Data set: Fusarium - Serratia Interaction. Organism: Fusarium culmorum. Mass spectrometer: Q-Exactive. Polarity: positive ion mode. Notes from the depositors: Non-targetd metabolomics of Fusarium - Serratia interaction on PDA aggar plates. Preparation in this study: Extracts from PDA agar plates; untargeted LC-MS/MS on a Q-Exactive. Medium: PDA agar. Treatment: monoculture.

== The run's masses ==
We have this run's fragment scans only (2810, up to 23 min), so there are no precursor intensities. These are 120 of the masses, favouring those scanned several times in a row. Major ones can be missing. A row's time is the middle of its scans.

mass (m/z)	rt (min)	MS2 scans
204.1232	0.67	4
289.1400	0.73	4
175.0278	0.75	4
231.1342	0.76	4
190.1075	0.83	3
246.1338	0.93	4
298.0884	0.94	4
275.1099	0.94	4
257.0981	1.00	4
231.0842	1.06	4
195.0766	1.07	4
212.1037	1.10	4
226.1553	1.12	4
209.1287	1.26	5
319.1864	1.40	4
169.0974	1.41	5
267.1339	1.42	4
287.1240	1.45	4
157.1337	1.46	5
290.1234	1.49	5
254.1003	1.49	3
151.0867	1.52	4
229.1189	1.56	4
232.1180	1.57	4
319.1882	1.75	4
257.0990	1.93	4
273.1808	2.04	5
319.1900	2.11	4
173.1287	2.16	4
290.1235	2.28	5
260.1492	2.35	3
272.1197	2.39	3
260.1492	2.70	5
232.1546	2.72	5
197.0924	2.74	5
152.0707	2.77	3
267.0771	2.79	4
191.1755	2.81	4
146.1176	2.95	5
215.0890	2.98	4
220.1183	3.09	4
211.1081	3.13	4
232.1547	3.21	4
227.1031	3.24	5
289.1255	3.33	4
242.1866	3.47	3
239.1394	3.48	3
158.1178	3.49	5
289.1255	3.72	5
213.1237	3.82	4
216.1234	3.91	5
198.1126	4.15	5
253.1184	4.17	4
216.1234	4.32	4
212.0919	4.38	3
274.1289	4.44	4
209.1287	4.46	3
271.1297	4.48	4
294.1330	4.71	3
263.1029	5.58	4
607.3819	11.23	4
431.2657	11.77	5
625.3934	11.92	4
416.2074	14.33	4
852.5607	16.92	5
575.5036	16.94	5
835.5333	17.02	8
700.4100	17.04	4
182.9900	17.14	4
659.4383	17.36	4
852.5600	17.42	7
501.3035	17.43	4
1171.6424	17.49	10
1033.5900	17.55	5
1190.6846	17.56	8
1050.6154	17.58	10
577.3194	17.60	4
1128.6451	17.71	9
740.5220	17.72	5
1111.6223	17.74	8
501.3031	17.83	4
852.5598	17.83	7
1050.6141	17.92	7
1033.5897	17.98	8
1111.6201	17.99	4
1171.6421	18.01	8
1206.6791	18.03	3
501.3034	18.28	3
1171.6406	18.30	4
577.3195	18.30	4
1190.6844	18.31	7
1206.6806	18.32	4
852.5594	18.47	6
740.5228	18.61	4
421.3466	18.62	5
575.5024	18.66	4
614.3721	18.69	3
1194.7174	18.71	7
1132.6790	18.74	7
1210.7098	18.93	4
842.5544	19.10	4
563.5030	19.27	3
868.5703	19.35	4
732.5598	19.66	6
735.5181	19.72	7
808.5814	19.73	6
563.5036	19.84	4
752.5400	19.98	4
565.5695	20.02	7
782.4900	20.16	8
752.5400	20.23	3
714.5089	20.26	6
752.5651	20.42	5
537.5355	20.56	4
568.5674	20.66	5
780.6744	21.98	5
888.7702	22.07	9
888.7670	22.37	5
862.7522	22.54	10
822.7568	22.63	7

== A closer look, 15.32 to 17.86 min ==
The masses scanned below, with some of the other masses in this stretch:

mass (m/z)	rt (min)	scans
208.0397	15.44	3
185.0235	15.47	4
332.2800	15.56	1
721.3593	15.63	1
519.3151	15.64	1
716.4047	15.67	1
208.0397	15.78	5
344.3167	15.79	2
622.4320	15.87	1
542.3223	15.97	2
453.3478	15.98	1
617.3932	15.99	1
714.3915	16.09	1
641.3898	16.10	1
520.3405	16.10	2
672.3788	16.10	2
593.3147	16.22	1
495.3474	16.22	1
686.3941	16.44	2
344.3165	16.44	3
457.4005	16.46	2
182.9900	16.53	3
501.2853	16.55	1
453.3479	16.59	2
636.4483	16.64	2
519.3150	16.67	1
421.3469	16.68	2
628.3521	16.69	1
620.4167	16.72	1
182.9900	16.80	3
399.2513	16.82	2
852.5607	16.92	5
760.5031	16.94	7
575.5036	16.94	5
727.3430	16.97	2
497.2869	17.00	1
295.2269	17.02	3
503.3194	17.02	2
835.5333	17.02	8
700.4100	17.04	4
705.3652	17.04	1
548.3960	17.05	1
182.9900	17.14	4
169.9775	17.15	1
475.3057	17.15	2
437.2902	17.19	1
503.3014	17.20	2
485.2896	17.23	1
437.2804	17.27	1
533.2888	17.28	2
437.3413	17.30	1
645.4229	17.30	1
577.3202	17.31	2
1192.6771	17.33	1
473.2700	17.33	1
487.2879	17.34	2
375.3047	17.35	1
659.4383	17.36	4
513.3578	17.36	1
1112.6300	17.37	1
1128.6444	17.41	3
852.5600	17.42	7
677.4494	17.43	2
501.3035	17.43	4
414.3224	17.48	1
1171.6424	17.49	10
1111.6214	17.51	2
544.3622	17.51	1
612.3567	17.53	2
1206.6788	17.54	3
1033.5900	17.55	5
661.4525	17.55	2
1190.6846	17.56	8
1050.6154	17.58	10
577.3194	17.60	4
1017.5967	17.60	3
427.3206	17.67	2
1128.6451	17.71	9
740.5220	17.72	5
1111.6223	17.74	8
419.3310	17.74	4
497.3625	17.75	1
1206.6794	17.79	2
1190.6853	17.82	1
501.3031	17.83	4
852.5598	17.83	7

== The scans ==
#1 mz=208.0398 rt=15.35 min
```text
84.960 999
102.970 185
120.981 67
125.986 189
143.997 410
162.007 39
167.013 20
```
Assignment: Reads as calcium adduct ion (CaC7H10N3O2+). Estimated probability 0.80.

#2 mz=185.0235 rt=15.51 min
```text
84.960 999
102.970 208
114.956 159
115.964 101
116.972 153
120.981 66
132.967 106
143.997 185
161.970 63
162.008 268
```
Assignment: Reads as calcium adduct ion (CaC5H9N2O3+). Estimated probability 0.93.

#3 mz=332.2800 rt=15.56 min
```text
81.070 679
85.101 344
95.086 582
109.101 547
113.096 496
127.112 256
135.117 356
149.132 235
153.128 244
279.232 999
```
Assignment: Ion C18H38NO4+, likely [M+NH4]+ of C18H34O4; structure open. Estimated probability 0.76.
Peaks:
  m/z 81.070 C6H9+
  m/z 85.101 C6H13+
  m/z 95.086 C7H11+
  m/z 109.101 C8H13+
  m/z 113.096 C7H13O+
  m/z 127.112 C8H15O+
  m/z 135.117 C10H15+
  m/z 149.132 C11H17+
  m/z 153.128 C10H17O+
  m/z 279.232 C18H31O2+ (loss of 2 H2O + NH3)

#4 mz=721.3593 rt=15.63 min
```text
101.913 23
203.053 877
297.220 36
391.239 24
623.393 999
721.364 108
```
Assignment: Tentative composition C36H58NaO11S+. Estimated probability 0.50.
Peaks:
  m/z 623.393 C36H56NaO7+ (loss of H2O4S)
  m/z 721.364 precursor

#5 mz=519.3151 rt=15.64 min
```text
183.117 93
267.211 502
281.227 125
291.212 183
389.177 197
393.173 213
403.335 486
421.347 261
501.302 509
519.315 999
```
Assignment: Formula candidates: C30H47O5S+, score 0.25.

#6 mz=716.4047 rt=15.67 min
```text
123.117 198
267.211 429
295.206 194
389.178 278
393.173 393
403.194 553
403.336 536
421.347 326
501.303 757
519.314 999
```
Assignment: Small ions: 123.117 C9H15+.

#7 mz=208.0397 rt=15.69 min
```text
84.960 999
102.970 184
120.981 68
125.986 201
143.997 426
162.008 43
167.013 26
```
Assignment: Reads as calcium adduct ion (CaC7H10N3O2+). Estimated probability 0.80.

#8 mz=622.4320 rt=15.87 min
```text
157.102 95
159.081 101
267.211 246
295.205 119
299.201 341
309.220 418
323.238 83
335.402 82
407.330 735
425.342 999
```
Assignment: Tentative composition C35H60NO8+. Estimated probability 0.53.
Peaks:
  m/z 157.102 C12H13+
  m/z 159.081 C11H11O+
  m/z 267.211 C20H27+
  m/z 295.205 C21H27O+
  m/z 299.201 C20H27O2+
  m/z 323.238 C23H31O+
  m/z 425.342 C29H45O2+

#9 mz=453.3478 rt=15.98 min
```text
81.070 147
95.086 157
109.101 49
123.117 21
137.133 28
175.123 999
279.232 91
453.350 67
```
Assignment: Tentative composition C29H45N2O2+. Estimated probability 0.82.
Peaks:
  m/z 81.070 C6H9+
  m/z 95.086 C7H11+
  m/z 109.101 C8H13+
  m/z 175.123 C11H15N2+
  m/z 279.232 C18H31O2+
  m/z 453.350 precursor

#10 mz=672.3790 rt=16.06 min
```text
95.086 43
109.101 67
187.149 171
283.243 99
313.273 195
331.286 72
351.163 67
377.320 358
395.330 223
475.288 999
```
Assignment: Tentative composition C34H58NO10S+. Estimated probability 0.66.
Peaks:
  m/z 95.086 C7H11+
  m/z 109.101 C8H13+
  m/z 187.149 C14H19+
  m/z 283.243 C21H31+
  m/z 313.273 C19H37O3+
  m/z 331.286 C19H39O4+
  m/z 351.163 C19H27O4S+
  m/z 377.320 C28H41+
  m/z 395.330 C28H43O+
  m/z 475.288 C28H43O4S+

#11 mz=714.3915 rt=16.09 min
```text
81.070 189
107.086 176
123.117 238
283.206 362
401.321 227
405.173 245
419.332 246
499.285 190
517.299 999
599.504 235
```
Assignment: Small ions: 123.117 C9H15+, 107.086 C8H11+, 81.070 C6H9+.

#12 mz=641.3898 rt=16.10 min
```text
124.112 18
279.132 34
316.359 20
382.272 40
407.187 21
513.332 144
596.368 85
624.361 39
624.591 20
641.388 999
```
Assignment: Mass differences fit CH3NO to 596.368. Small ions: 124.112 C8H14N+.

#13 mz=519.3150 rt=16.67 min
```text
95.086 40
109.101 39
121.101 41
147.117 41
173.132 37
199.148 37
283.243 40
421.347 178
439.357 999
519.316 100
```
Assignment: Formula candidates: C30H47O5S+, score 0.69. If C30H47O5S+: peaks explained: 439.357 C30H47O2+, 421.347 C30H45O+, 147.117 C11H15+, 121.101 C9H13+, 95.086 C7H11+. Mass differences fit SO3 to 439.357.

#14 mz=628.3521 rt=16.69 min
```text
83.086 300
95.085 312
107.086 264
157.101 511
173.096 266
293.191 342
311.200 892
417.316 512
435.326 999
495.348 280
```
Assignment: Small ions: 157.101 C12H13+, 107.086 C8H11+, 95.085 C7H11+, 83.086 C6H11+.

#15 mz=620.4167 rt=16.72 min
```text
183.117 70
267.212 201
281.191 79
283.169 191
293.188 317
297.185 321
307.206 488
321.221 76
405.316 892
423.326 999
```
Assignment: Ion C35H58NO8+, likely [M+NH4]+ of C35H54O8; structure open. Estimated probability 0.83.
Peaks:
  m/z 183.117 C14H15+
  m/z 267.212 C20H27+
  m/z 281.191 C20H25O+
  m/z 283.169 C19H23O2+
  m/z 297.185 C20H25O2+
  m/z 307.206 C22H27O+
  m/z 321.221 C23H29O+
  m/z 423.326 C29H43O2+

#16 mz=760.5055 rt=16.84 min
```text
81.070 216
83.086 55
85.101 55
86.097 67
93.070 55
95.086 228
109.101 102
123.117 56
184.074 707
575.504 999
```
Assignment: Small ions: 123.117 C9H15+, 109.101 C8H13+, 95.086 C7H11+, 93.070 C7H9+, 86.097 C5H12N+, 85.101 C6H13+, 83.086 C6H11+, 81.070 C6H9+.

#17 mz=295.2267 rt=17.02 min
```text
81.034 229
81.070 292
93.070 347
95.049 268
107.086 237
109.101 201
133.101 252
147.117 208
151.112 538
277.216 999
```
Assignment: Ion C18H31O3+, likely [M+H]+ of C18H30O3; structure open. Estimated probability 0.98. Class: Fatty Acyls.
Peaks:
  m/z 81.034 C5H5O+
  m/z 81.070 C6H9+
  m/z 93.070 C7H9+
  m/z 95.049 C6H7O+
  m/z 107.086 C8H11+
  m/z 109.101 C8H13+
  m/z 133.101 C10H13+
  m/z 147.117 C11H15+
  m/z 151.112 C10H15O+
  m/z 277.216 C18H29O2+ (loss of H2O)

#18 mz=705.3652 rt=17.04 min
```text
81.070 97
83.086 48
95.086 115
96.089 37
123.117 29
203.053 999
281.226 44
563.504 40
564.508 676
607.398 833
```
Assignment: Small ions: 95.086 C7H11+, 81.070 C6H9+.

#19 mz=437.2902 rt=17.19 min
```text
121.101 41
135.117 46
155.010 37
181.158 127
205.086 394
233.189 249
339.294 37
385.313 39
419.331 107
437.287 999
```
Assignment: Small ions: 135.117 C10H15+, 121.101 C9H13+.

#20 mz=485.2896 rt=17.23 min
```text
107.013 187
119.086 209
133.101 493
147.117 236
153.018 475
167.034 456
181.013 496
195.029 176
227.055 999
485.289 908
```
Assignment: Tentative composition C29H41O6+. Estimated probability 0.89.
Peaks:
  m/z 119.086 C9H11+
  m/z 133.101 C10H13+
  m/z 147.117 C11H15+
  m/z 153.018 C7H5O4+
  m/z 167.034 C8H7O4+
  m/z 181.013 C8H5O5+
  m/z 195.029 C9H7O5+
  m/z 227.055 C10H11O6+
  m/z 485.289 precursor

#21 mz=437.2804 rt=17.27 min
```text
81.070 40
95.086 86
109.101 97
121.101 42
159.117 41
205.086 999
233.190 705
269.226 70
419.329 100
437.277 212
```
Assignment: Small ions: 109.101 C8H13+, 95.086 C7H11+.

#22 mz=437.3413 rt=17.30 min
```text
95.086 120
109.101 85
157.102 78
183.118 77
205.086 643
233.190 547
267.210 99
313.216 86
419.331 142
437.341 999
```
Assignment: Tentative composition C30H45O2+. Estimated probability 0.71.
Peaks:
  m/z 95.086 C7H11+
  m/z 109.101 C8H13+
  m/z 157.102 C12H13+
  m/z 183.118 C14H15+
  m/z 233.190 C16H25O+
  m/z 267.210 C20H27+
  m/z 313.216 C21H29O2+
  m/z 419.331 C30H43O+ (loss of H2O)
  m/z 437.341 precursor

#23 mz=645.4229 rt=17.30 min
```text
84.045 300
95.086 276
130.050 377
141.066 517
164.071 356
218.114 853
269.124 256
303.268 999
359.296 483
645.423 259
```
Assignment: Formula candidates: C35H57N4O7+, score 0.76. Top candidate: [M+H]+ of C35H56N4O7. If C35H57N4O7+: assigned product ions: 359.296 C24H39O2+, 303.268 C21H35O+, 269.124 C11H17N4O4+, 218.114 C8H16N3O4+, 164.071 C9H10NO2+, 141.066 C6H9N2O2+, 130.050 C5H8NO3+, 95.086 C7H11+, 84.045 C4H6NO+.

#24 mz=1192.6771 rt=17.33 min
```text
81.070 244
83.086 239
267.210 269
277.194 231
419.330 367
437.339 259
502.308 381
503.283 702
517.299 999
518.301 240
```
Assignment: Small ions: 83.086 C6H11+, 81.070 C6H9+.

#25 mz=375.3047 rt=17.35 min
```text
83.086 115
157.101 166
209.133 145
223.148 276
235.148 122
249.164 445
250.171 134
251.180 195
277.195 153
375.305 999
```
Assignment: The ion is C28H39+. This scan alone may not settle the call. Estimated probability 0.91.
Peaks:
  m/z 83.086 C6H11+
  m/z 157.101 C12H13+
  m/z 209.133 C16H17+
  m/z 223.148 C17H19+
  m/z 235.148 C18H19+
  m/z 249.164 C19H21+
  m/z 250.171 C19H22+•
  m/z 251.180 C19H23+
  m/z 277.195 C21H25+ (loss of C7H14)
  m/z 375.305 precursor

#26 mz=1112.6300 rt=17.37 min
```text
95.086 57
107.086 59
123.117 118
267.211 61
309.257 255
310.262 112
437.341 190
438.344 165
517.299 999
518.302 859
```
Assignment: Small ions: 123.117 C9H15+, 107.086 C8H11+, 95.086 C7H11+.

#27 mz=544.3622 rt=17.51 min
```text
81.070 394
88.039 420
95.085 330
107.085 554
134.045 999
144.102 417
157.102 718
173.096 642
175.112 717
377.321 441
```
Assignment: Ion C32H50NO6+, likely [M+H]+ of C32H49NO6; structure open. Estimated probability 0.88.
Peaks:
  m/z 81.070 C6H9+
  m/z 88.039 C3H6NO2+
  m/z 95.085 C7H11+
  m/z 107.085 C8H11+
  m/z 134.045 C4H8NO4+
  m/z 144.102 C7H14NO2+
  m/z 157.102 C12H13+
  m/z 173.096 C12H13O+
  m/z 175.112 C12H15O+
  m/z 377.321 C28H41+

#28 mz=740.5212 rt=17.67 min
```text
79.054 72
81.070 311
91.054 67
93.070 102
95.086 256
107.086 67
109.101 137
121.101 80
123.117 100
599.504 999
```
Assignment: phosphatidylethanolamine; PE 36:4; C41H74NO8P; [M+H]+.
Peaks:
  m/z 79.054 C6H7+
  m/z 81.070 C6H9+
  m/z 91.054 C7H7+
  m/z 93.070 C7H9+
  m/z 95.086 C7H11+
  m/z 107.086 C8H11+
  m/z 109.101 C8H13+
  m/z 121.101 C9H13+
  m/z 123.117 C9H15+
  m/z 599.504 C39H67O4+

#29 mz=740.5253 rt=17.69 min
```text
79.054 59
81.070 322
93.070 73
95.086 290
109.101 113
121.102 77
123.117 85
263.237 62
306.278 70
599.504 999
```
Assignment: Lipid: PE 36:4 (C41H74NO8P, [M+H]+).
Peaks:
  m/z 79.054 C6H7+
  m/z 81.070 C6H9+
  m/z 93.070 C7H9+
  m/z 95.086 C7H11+
  m/z 109.101 C8H13+
  m/z 121.102 C9H13+
  m/z 123.117 C9H15+
  m/z 263.237 C18H31O+
  m/z 599.504 C39H67O4+

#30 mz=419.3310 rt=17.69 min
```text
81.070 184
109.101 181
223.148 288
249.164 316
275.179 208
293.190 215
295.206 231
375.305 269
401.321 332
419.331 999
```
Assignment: The ion is C30H43O+. Estimated probability 0.97.
Peaks:
  m/z 81.070 C6H9+
  m/z 109.101 C8H13+
  m/z 223.148 C17H19+
  m/z 249.164 C19H21+
  m/z 275.179 C21H23+
  m/z 293.190 C21H25O+
  m/z 295.206 C21H27O+
  m/z 375.305 C28H39+ (loss of C2H4O)
  m/z 401.321 C30H41+ (loss of H2O)
  m/z 419.331 precursor

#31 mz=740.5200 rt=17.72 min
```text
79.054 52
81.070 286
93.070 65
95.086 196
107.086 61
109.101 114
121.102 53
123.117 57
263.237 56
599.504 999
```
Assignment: PE 36:4, C41H74NO8P, [M+H]+; phosphatidylethanolamine by its class-specific fragments.
Peaks:
  m/z 79.054 C6H7+
  m/z 81.070 C6H9+
  m/z 93.070 C7H9+
  m/z 95.086 C7H11+
  m/z 107.086 C8H11+
  m/z 109.101 C8H13+
  m/z 121.102 C9H13+
  m/z 123.117 C9H15+
  m/z 263.237 C18H31O+
  m/z 599.504 C39H67O4+

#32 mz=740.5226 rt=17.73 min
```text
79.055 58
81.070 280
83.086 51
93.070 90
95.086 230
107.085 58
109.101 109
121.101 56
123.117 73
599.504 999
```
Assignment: Lipid: PE 36:4 (C41H74NO8P, [M+H]+).
Peaks:
  m/z 79.055 C6H7+
  m/z 81.070 C6H9+
  m/z 83.086 C6H11+
  m/z 93.070 C7H9+
  m/z 95.086 C7H11+
  m/z 107.085 C8H11+
  m/z 109.101 C8H13+
  m/z 121.101 C9H13+
  m/z 123.117 C9H15+
  m/z 599.504 C39H67O4+

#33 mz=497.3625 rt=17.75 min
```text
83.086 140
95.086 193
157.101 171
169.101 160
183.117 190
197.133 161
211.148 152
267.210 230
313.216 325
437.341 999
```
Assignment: The ion is C32H49O4+. Estimated probability 0.94.
Peaks:
  m/z 83.086 C6H11+
  m/z 95.086 C7H11+
  m/z 157.101 C12H13+
  m/z 169.101 C13H13+
  m/z 183.117 C14H15+
  m/z 197.133 C15H17+
  m/z 211.148 C16H19+
  m/z 267.210 C20H27+
  m/z 313.216 C21H29O2+
  m/z 437.341 C30H45O2+ (loss of C2H4O2)

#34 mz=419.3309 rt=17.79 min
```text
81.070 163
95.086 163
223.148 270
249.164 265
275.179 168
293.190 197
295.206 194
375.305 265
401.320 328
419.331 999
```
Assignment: The ion is C30H43O+. Estimated probability 0.97.
Peaks:
  m/z 81.070 C6H9+
  m/z 95.086 C7H11+
  m/z 223.148 C17H19+
  m/z 249.164 C19H21+
  m/z 275.179 C21H23+
  m/z 293.190 C21H25O+
  m/z 295.206 C21H27O+
  m/z 375.305 C28H39+ (loss of C2H4O)
  m/z 401.320 C30H41+ (loss of H2O)
  m/z 419.331 precursor

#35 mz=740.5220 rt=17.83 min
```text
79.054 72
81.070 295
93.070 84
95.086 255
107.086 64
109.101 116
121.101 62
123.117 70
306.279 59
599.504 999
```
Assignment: PE 36:4, C41H74NO8P, [M+H]+; phosphatidylethanolamine by its class-specific fragments.
Peaks:
  m/z 79.054 C6H7+
  m/z 81.070 C6H9+
  m/z 93.070 C7H9+
  m/z 95.086 C7H11+
  m/z 107.086 C8H11+
  m/z 109.101 C8H13+
  m/z 121.101 C9H13+
  m/z 123.117 C9H15+
  m/z 306.279 C20H36NO+
  m/z 599.504 C39H67O4+

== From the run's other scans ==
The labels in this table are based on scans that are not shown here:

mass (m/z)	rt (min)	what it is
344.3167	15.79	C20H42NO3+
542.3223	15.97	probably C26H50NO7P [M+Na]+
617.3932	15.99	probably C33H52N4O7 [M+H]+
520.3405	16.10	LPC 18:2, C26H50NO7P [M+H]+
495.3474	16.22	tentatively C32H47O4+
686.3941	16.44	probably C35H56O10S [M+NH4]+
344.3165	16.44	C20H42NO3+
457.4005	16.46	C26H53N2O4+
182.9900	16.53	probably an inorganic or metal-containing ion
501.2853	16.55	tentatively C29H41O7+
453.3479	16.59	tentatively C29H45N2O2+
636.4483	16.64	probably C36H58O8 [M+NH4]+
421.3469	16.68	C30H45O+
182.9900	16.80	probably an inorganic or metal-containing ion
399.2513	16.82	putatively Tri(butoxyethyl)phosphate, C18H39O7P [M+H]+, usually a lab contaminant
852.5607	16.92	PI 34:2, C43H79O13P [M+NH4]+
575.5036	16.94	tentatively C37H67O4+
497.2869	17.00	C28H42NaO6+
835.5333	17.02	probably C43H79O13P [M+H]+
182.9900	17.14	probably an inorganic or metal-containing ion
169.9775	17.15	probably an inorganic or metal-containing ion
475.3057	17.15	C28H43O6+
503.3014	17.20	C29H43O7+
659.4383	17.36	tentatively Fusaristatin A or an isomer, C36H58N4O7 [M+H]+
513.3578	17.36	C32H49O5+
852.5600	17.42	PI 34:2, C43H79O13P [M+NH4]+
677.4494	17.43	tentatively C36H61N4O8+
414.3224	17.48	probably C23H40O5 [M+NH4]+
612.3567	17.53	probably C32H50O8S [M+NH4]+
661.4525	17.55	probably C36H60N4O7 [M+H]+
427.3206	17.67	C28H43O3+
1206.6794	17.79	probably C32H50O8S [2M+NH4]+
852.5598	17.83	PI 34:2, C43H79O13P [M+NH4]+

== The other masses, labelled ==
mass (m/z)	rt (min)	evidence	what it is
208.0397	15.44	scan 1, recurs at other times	probably a calcium adduct ion (perhaps background, or a peak's tail)
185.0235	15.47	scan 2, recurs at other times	probably a calcium adduct ion (perhaps background, or a peak's tail)
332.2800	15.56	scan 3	probably C18H34O4 [M+NH4]+
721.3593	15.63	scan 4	tentatively C36H58NaO11S+
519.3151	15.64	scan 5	unassigned
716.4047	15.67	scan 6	unassigned
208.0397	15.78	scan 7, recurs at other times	probably a calcium adduct ion (perhaps background, or a peak's tail)
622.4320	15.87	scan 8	tentatively C35H60NO8+
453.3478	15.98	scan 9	tentatively C29H45N2O2+
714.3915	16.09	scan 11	unassigned
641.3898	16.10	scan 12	unassigned
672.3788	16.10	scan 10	tentatively C34H58NO10S+
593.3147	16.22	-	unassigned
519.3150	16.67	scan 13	unassigned
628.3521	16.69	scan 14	unassigned
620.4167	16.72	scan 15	probably C35H54O8 [M+NH4]+
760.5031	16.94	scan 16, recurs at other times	unassigned (perhaps background, or a peak's tail)
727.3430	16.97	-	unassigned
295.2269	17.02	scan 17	probably C18H30O3 [M+H]+
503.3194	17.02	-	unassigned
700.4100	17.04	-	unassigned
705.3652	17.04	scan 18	unassigned
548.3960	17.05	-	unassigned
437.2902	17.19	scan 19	unassigned
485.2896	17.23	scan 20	tentatively C29H41O6+
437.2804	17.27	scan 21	unassigned
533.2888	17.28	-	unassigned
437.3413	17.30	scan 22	tentatively C30H45O2+
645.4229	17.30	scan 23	unassigned
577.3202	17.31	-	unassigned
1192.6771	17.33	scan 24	unassigned
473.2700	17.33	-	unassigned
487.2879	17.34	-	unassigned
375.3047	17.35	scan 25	probably C28H39+
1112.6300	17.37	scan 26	unassigned
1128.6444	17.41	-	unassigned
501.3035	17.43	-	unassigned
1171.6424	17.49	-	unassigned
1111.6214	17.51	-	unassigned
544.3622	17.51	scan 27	probably C32H49NO6 [M+H]+
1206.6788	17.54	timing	probably [2M+NH4]+ of the molecule that gives 612.3567 (C32H50O8S)
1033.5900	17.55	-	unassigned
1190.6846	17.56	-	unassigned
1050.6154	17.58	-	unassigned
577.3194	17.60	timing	probably [M+H-H2O]+ of the molecule that gives 612.3567 (C32H50O8S)
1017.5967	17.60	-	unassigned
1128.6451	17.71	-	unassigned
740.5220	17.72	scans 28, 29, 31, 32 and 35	PE 36:4, C41H74NO8P [M+H]+
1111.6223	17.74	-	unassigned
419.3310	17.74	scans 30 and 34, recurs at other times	C30H43O+ (perhaps background, or a peak's tail)
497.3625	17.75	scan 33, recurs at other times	C32H49O4+ (perhaps background, or a peak's tail)
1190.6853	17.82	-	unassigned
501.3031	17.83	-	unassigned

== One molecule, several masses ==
- At 17.53 min, 3 masses probably come from one molecule, C32H50O8S: 612.3567 [M+NH4]+, 577.3194 [M+H-H2O]+ and 1206.6788 [2M+NH4]+.